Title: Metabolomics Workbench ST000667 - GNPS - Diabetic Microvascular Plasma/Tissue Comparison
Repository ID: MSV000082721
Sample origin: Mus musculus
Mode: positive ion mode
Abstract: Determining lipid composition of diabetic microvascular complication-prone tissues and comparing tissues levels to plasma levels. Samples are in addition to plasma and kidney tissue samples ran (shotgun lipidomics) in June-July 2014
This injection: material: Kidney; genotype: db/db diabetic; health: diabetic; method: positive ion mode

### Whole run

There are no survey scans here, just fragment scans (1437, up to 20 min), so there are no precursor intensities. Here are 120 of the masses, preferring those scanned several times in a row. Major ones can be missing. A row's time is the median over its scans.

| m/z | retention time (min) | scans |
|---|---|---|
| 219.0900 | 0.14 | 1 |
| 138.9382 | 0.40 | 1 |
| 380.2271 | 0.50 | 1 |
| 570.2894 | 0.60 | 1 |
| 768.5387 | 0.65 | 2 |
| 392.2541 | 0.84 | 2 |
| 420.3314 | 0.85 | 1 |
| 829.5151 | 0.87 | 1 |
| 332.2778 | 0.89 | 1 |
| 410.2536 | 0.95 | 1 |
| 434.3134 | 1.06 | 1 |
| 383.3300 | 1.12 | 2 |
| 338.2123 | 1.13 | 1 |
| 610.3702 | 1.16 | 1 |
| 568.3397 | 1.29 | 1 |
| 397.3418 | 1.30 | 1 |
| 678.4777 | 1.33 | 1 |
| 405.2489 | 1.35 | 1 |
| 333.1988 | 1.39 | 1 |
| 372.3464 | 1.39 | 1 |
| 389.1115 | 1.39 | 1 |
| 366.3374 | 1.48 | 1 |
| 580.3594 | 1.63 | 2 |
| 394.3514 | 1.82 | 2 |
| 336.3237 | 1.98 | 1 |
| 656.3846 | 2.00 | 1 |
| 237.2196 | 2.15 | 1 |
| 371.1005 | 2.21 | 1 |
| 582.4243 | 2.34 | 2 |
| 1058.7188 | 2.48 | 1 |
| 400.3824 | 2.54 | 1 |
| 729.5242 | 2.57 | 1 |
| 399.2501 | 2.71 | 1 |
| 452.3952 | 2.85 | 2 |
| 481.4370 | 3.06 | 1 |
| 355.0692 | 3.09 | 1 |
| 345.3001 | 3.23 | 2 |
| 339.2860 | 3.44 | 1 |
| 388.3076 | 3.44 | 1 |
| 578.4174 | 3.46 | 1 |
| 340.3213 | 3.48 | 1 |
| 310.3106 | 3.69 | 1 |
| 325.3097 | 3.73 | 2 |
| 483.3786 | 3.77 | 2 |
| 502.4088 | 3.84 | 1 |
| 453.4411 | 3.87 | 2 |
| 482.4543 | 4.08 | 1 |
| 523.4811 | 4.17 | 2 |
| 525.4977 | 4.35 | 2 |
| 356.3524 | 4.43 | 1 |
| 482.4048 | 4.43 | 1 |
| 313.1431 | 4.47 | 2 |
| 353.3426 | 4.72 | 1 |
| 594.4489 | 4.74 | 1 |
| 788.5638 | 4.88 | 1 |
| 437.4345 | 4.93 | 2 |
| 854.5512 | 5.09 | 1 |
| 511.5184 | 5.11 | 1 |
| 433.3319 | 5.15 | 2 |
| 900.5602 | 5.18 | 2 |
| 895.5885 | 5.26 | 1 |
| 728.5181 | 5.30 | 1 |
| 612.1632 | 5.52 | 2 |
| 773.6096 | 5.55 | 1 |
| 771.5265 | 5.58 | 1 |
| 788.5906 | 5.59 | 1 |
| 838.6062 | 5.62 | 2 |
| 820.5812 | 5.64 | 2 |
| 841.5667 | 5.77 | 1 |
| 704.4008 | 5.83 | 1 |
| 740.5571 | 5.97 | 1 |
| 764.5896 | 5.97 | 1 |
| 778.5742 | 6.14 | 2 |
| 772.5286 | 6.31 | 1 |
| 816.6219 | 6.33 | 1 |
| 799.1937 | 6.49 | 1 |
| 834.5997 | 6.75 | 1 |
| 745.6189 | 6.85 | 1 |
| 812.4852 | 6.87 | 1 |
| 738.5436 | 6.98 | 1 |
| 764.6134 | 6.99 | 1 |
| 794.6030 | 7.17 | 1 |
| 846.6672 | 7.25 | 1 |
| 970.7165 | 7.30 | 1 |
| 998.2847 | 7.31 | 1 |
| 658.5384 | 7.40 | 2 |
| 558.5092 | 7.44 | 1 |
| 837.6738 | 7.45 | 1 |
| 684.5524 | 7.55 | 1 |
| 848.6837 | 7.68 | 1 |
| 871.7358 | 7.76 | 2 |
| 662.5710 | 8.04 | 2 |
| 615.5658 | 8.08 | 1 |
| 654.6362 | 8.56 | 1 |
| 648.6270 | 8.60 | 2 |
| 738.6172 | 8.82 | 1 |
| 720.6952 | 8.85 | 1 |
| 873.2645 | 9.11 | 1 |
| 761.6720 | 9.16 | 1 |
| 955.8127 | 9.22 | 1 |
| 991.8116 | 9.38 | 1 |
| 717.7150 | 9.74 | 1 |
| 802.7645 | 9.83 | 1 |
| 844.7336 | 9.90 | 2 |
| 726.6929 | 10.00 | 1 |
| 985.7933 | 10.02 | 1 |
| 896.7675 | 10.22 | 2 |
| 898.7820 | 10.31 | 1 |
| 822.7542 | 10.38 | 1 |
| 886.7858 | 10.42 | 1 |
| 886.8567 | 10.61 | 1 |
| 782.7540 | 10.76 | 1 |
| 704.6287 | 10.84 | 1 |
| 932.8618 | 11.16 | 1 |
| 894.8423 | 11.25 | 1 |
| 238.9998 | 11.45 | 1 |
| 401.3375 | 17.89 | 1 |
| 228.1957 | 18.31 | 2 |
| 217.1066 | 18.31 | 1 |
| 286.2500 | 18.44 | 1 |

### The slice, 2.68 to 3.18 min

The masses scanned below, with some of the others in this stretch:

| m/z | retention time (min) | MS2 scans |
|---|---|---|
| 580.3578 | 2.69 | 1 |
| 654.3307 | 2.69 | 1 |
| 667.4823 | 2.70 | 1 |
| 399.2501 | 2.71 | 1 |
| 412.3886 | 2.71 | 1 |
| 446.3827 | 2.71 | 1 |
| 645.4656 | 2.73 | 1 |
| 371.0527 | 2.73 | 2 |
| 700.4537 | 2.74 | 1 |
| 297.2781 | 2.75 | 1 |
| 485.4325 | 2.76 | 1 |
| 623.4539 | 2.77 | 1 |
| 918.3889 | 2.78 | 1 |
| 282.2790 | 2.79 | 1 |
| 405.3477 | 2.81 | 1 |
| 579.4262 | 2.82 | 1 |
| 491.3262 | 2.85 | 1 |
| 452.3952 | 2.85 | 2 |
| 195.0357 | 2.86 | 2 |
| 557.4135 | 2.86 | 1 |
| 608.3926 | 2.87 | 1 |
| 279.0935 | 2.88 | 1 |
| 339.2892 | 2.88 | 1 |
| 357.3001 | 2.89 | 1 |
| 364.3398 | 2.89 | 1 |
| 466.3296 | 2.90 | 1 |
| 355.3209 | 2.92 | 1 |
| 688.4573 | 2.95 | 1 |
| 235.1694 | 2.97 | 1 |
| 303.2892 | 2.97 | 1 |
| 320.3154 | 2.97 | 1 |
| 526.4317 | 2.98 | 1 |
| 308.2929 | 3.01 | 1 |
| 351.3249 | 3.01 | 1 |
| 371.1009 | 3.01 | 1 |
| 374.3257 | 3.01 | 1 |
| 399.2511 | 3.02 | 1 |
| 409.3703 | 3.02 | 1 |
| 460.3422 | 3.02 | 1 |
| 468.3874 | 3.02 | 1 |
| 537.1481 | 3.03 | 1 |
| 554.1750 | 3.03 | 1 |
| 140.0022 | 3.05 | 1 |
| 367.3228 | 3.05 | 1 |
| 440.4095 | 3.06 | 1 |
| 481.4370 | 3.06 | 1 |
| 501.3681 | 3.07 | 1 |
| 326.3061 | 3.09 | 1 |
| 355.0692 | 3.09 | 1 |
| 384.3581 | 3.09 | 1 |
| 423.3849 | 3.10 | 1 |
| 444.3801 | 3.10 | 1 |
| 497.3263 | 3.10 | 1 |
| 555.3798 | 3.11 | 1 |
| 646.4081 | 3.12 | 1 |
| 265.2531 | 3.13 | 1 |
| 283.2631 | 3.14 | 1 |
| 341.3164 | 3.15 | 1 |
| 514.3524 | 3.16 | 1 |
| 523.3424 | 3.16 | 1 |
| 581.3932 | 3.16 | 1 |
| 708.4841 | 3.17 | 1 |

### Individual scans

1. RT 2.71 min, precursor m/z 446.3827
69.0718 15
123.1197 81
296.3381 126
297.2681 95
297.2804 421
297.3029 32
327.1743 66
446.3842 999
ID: Candidate ion formulas, none certain: C25H52NO5+, score 0.29. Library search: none.

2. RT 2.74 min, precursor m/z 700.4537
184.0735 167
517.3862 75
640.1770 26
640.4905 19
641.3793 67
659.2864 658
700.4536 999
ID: Best ion formula, uncertain: C35H68NNaO9P+.

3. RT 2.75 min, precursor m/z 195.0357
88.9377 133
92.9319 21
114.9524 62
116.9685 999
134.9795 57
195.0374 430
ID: Reads as inorganic or metal-containing ion. Confidence 0.80.

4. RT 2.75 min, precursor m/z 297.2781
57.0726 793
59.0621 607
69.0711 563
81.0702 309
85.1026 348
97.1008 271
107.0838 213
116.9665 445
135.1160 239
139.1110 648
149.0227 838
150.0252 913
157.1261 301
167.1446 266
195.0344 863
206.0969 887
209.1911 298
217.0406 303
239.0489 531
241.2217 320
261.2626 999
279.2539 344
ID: Small ions: 97.1008 C7H13+, 81.0702 C6H9+. No confident formula. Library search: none.

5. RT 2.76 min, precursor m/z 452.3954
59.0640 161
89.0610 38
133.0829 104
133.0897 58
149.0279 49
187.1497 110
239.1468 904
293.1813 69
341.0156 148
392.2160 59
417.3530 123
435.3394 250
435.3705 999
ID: Best ion formula, uncertain: C24H54NO6+. A better scan would help confirm this.

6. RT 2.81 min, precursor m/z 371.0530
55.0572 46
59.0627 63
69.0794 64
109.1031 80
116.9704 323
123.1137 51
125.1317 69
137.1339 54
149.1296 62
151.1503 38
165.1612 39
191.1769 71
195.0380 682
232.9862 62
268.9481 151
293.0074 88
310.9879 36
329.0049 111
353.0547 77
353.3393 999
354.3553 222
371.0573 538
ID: Best ion formula, uncertain: C22H11O6+. Possibly formed in the source. Some main peaks are unassigned, so the spectrum may be mixed.

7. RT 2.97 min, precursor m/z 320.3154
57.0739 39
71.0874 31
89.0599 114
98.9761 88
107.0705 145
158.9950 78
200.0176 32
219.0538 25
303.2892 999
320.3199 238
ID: [M+NH4]+ of C18H38O3; a weak lead is 2-(2-tetradecoxyethoxy)ethanol, CCCCCCCCCCCCCCOCCOCCO or something close to it. Confidence 0.55.
Peak formulas, by exact mass: 107.0705 C4H11O3+; 303.2892 C18H39O3+ loss of NH3; 320.3199 C18H42NO3+ precursor

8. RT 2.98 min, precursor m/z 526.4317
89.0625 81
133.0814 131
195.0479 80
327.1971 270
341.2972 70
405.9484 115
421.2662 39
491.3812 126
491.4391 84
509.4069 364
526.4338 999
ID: Best ion formula, uncertain: C27H60NO8+. A better scan would help confirm this.

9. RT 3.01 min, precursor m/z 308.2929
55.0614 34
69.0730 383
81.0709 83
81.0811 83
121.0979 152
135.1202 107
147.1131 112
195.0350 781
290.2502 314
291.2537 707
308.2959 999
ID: Ion formula C20H38NO+; adduct and structure open. A better scan would help confirm this.

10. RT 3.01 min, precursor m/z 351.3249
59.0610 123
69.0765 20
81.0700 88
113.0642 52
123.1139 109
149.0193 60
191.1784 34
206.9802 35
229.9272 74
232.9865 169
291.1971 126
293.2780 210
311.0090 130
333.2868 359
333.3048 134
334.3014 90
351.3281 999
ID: Small ions: 81.0700 C6H9+, 59.0610 C2H7N2+. No confident formula. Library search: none.

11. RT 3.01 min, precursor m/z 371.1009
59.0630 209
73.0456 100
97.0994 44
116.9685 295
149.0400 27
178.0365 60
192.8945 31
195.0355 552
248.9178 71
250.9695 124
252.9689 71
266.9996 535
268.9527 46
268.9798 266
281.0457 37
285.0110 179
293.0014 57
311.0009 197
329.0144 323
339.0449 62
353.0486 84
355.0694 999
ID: Reads as siloxane background ion. Confidence 0.95.

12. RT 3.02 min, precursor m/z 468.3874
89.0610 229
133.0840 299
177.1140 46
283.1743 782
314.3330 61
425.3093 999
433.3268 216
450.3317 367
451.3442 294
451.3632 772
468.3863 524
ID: Best ion formula, uncertain: C24H54NO7+.

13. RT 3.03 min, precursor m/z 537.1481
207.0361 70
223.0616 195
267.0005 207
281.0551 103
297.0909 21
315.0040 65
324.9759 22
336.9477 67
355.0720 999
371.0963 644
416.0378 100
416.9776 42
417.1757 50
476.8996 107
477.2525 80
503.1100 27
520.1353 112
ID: Reads as siloxane background ion. Confidence 0.95.

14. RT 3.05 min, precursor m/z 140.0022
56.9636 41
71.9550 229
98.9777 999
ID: Reads as inorganic or metal-containing ion. Confidence 0.80.

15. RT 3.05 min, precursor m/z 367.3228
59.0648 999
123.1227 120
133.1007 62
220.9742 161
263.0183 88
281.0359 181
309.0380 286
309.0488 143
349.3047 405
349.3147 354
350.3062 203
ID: Mass differences fit H2O to 349.3147. Small ions: 133.1007 C10H13+. No confident formula. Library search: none.

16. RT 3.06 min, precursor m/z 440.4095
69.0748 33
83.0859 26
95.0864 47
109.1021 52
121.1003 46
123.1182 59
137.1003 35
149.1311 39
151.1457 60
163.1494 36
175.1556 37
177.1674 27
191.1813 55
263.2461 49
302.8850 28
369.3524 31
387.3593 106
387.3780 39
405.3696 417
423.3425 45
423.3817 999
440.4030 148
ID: Best ion formula, uncertain: C27H54NO3+. Another ion of the same compound would help confirm this. Confidence 0.74.
Peak formulas, by exact mass: 95.0864 C7H11+; 109.1021 C8H13+; 121.1003 C9H13+; 423.3817 C27H51O3+ loss of NH3

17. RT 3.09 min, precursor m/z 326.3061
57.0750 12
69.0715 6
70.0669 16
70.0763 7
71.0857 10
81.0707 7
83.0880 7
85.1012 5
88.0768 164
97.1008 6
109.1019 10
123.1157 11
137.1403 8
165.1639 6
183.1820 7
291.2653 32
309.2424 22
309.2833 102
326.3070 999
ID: C20H40NO2+; most likely C20H39NO2 as [M+H]+. No structure assigned.

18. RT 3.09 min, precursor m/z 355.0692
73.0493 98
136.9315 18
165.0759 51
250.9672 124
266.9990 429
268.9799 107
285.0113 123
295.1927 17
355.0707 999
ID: Reads as siloxane background ion. Confidence 0.95.

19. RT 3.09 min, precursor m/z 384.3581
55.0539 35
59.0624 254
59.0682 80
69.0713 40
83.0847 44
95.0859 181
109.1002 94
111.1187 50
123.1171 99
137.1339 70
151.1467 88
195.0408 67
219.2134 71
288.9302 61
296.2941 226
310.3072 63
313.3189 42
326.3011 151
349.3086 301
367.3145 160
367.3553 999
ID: Small ions: 123.1171 C9H15+, 95.0859 C7H11+. Candidate ion formulas, none certain: C22H46N3O2+, score 0.24. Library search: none.

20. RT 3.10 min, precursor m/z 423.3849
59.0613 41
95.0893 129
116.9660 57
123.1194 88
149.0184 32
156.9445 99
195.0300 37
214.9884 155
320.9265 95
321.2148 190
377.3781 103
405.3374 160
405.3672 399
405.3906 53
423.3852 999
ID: Best ion formula, uncertain: C27H51O3+. A better scan would help confirm this.

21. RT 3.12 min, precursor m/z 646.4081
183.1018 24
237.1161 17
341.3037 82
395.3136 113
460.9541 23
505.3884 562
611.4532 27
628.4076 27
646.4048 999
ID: Mass differences fit C2H8NO4P to 505.3884. Candidate ion formulas, none certain: C40H56NO6+, score 0.26. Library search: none.

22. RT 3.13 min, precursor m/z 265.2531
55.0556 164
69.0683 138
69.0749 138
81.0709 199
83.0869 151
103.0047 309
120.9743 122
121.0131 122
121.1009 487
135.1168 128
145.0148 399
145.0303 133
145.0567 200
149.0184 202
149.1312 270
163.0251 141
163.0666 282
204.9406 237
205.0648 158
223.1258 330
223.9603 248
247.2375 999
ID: Small ions: 135.1168 C10H15+, 121.1009 C9H13+, 81.0709 C6H9+. No confident formula. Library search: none.

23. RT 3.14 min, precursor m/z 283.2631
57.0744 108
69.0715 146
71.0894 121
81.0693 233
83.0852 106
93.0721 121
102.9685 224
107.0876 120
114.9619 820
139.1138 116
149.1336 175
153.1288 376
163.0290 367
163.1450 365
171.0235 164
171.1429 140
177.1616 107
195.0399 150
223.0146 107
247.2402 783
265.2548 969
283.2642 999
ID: Tentatively the lipid FA 18:1 (C18H34O2, [M+H]+).

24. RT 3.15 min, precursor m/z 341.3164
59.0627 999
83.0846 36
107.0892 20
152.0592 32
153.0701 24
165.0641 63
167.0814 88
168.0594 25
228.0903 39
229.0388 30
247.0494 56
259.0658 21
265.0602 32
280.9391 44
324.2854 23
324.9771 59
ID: Ion formula C20H41N2O2+; adduct and structure open. Another ion of the same compound would help confirm this. Some main peaks are unassigned, so the spectrum may be mixed.

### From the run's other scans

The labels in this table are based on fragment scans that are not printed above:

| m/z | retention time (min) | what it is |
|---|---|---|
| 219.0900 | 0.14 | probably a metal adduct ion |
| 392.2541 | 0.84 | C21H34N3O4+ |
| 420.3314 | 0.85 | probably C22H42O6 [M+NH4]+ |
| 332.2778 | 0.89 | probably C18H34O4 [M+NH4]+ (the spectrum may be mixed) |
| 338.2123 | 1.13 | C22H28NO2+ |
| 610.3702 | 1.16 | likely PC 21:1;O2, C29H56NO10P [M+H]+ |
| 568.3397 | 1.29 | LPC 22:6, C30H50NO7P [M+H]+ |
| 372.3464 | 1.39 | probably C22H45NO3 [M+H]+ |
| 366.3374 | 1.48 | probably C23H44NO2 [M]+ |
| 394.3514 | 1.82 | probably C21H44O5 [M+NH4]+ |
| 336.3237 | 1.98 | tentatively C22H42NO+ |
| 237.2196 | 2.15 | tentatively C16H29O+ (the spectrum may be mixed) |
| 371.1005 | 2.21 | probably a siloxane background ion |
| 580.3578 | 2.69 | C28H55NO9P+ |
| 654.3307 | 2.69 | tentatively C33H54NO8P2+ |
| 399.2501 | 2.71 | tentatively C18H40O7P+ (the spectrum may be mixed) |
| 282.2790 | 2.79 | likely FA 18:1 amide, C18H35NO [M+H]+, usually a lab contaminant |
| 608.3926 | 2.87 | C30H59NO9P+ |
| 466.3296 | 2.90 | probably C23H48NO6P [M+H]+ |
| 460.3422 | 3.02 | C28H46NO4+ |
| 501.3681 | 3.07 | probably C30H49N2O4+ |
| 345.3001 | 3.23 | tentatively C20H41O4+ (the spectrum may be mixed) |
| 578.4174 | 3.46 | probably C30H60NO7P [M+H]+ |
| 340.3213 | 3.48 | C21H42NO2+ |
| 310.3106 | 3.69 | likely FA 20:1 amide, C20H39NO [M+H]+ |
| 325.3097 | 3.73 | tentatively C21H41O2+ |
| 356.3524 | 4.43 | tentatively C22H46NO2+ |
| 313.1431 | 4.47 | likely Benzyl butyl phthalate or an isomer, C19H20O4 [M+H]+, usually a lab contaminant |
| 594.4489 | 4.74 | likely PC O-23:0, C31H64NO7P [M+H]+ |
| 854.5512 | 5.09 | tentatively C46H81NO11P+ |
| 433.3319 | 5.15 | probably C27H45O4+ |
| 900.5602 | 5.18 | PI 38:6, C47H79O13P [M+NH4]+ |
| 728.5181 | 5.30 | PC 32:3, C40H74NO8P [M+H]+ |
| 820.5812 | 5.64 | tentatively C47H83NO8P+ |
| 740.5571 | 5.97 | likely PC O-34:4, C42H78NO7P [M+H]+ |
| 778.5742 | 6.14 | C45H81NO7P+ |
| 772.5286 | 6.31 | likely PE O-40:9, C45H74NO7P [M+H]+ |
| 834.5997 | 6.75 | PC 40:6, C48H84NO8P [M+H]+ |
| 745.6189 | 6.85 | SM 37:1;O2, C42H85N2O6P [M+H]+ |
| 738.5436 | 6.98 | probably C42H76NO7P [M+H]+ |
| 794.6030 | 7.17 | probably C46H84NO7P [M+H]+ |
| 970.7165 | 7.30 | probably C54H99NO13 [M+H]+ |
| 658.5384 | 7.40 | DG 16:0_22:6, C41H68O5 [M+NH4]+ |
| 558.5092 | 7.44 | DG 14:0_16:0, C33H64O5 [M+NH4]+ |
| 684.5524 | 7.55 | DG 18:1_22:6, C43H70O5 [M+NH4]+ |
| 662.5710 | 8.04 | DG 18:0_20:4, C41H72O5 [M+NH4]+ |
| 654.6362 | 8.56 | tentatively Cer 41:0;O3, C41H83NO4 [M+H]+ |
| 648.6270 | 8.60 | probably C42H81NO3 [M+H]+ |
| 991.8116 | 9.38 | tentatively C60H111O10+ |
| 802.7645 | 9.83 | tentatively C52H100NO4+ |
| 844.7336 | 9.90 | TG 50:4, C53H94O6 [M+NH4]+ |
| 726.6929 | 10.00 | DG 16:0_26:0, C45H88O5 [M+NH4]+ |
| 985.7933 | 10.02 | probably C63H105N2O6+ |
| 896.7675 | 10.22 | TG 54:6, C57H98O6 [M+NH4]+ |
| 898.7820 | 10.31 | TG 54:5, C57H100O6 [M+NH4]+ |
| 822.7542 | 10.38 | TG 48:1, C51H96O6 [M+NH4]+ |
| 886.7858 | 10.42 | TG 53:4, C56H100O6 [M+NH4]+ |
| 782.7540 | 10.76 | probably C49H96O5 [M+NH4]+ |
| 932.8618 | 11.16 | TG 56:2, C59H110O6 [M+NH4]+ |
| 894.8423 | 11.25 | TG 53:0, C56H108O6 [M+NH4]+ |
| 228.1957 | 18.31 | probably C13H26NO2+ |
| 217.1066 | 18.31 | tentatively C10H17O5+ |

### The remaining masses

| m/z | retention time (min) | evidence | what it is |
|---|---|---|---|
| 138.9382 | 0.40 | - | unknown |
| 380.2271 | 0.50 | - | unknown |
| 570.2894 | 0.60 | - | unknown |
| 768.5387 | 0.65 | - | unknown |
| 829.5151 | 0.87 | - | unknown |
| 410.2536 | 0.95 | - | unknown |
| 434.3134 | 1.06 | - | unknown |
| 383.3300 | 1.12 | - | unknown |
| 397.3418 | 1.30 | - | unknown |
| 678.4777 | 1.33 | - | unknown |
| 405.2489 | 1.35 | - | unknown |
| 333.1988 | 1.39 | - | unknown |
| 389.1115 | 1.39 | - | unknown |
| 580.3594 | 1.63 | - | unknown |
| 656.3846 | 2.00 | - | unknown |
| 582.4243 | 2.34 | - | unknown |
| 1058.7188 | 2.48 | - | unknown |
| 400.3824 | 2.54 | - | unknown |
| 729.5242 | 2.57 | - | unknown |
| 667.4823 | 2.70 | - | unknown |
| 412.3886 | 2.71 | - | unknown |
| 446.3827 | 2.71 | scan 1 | unknown |
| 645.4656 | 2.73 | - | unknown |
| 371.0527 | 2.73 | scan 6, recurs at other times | tentatively C22H11O6+ (the spectrum may be mixed) (perhaps background, or a peak's tail) |
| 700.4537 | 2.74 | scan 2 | tentatively C35H68NNaO9P+ |
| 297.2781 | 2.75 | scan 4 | unknown |
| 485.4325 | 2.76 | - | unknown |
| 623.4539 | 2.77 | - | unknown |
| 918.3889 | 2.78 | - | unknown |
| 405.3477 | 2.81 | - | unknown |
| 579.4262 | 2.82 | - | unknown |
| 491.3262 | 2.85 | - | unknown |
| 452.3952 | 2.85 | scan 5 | tentatively C24H54NO6+ |
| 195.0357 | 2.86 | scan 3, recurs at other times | probably an inorganic or metal-containing ion (perhaps background, or a peak's tail) |
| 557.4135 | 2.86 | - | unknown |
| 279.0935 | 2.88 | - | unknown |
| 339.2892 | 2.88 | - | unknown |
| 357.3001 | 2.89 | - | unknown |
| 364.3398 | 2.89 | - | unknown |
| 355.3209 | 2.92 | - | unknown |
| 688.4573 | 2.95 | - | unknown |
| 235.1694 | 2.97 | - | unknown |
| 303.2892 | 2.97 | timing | probably [M+H]+ of the molecule that gives 320.3154 (tentatively 2-(2-tetradecoxyethoxy)ethanol or an isomer), usually a lab contaminant |
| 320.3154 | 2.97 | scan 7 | tentatively 2-(2-tetradecoxyethoxy)ethanol or an isomer, C18H38O3 [M+NH4]+, usually a lab contaminant |
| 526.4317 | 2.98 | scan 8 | tentatively C27H60NO8+ |
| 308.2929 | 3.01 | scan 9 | probably C20H38NO+ |
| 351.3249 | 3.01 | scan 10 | unknown |
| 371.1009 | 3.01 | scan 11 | probably a siloxane background ion |
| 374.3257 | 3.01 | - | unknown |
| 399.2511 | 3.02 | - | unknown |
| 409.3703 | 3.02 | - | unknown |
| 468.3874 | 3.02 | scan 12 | tentatively C24H54NO7+ |
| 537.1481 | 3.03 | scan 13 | probably a siloxane background ion |
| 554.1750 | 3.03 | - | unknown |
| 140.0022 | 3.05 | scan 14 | probably an inorganic or metal-containing ion |
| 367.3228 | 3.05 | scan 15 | unknown |
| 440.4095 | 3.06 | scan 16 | tentatively C27H54NO3+ |
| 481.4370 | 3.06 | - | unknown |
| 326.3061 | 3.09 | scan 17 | probably C20H39NO2 [M+H]+ |
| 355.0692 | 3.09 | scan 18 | probably a siloxane background ion |
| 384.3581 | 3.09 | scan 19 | unknown |
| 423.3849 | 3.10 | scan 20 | tentatively C27H51O3+ |
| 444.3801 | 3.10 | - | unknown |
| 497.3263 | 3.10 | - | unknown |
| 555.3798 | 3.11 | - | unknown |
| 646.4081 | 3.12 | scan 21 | unknown |
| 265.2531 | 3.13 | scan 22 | unknown |
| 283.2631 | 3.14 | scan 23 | tentatively FA 18:1, C18H34O2 [M+H]+ |
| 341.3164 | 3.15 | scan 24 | probably C20H41N2O2+ (the spectrum may be mixed) |
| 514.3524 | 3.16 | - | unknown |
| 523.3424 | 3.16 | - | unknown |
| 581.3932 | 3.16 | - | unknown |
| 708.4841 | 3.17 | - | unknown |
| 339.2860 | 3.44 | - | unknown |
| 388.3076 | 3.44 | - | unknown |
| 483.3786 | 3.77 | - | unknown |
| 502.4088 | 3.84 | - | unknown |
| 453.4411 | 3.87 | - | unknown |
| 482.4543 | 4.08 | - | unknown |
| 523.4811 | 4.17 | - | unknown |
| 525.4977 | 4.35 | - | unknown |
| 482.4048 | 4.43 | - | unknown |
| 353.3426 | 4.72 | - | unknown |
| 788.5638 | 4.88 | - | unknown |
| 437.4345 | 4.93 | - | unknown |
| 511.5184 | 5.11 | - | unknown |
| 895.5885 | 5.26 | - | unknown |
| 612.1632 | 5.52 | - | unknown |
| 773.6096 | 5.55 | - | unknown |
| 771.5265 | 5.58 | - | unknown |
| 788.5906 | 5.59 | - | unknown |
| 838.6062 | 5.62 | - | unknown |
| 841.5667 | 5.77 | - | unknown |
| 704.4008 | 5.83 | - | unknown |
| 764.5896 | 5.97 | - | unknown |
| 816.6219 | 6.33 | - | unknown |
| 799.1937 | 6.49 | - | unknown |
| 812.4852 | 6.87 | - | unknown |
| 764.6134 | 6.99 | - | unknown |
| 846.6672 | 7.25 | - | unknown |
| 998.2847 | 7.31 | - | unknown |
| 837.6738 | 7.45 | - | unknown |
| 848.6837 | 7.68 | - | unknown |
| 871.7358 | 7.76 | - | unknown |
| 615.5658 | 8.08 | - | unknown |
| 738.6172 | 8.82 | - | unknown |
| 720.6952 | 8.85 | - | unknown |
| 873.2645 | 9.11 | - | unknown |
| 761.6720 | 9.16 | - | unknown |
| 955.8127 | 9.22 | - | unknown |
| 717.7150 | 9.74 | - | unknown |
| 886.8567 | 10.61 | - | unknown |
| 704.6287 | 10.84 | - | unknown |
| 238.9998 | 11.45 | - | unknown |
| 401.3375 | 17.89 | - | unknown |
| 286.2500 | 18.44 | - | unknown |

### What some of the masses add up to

- At 2.97 min, 2 masses probably come from one molecule, tentatively 2-(2-tetradecoxyethoxy)ethanol or an isomer (C18H38O3), usually a lab contaminant: 320.3154 [M+NH4]+ and 303.2892 [M+H]+.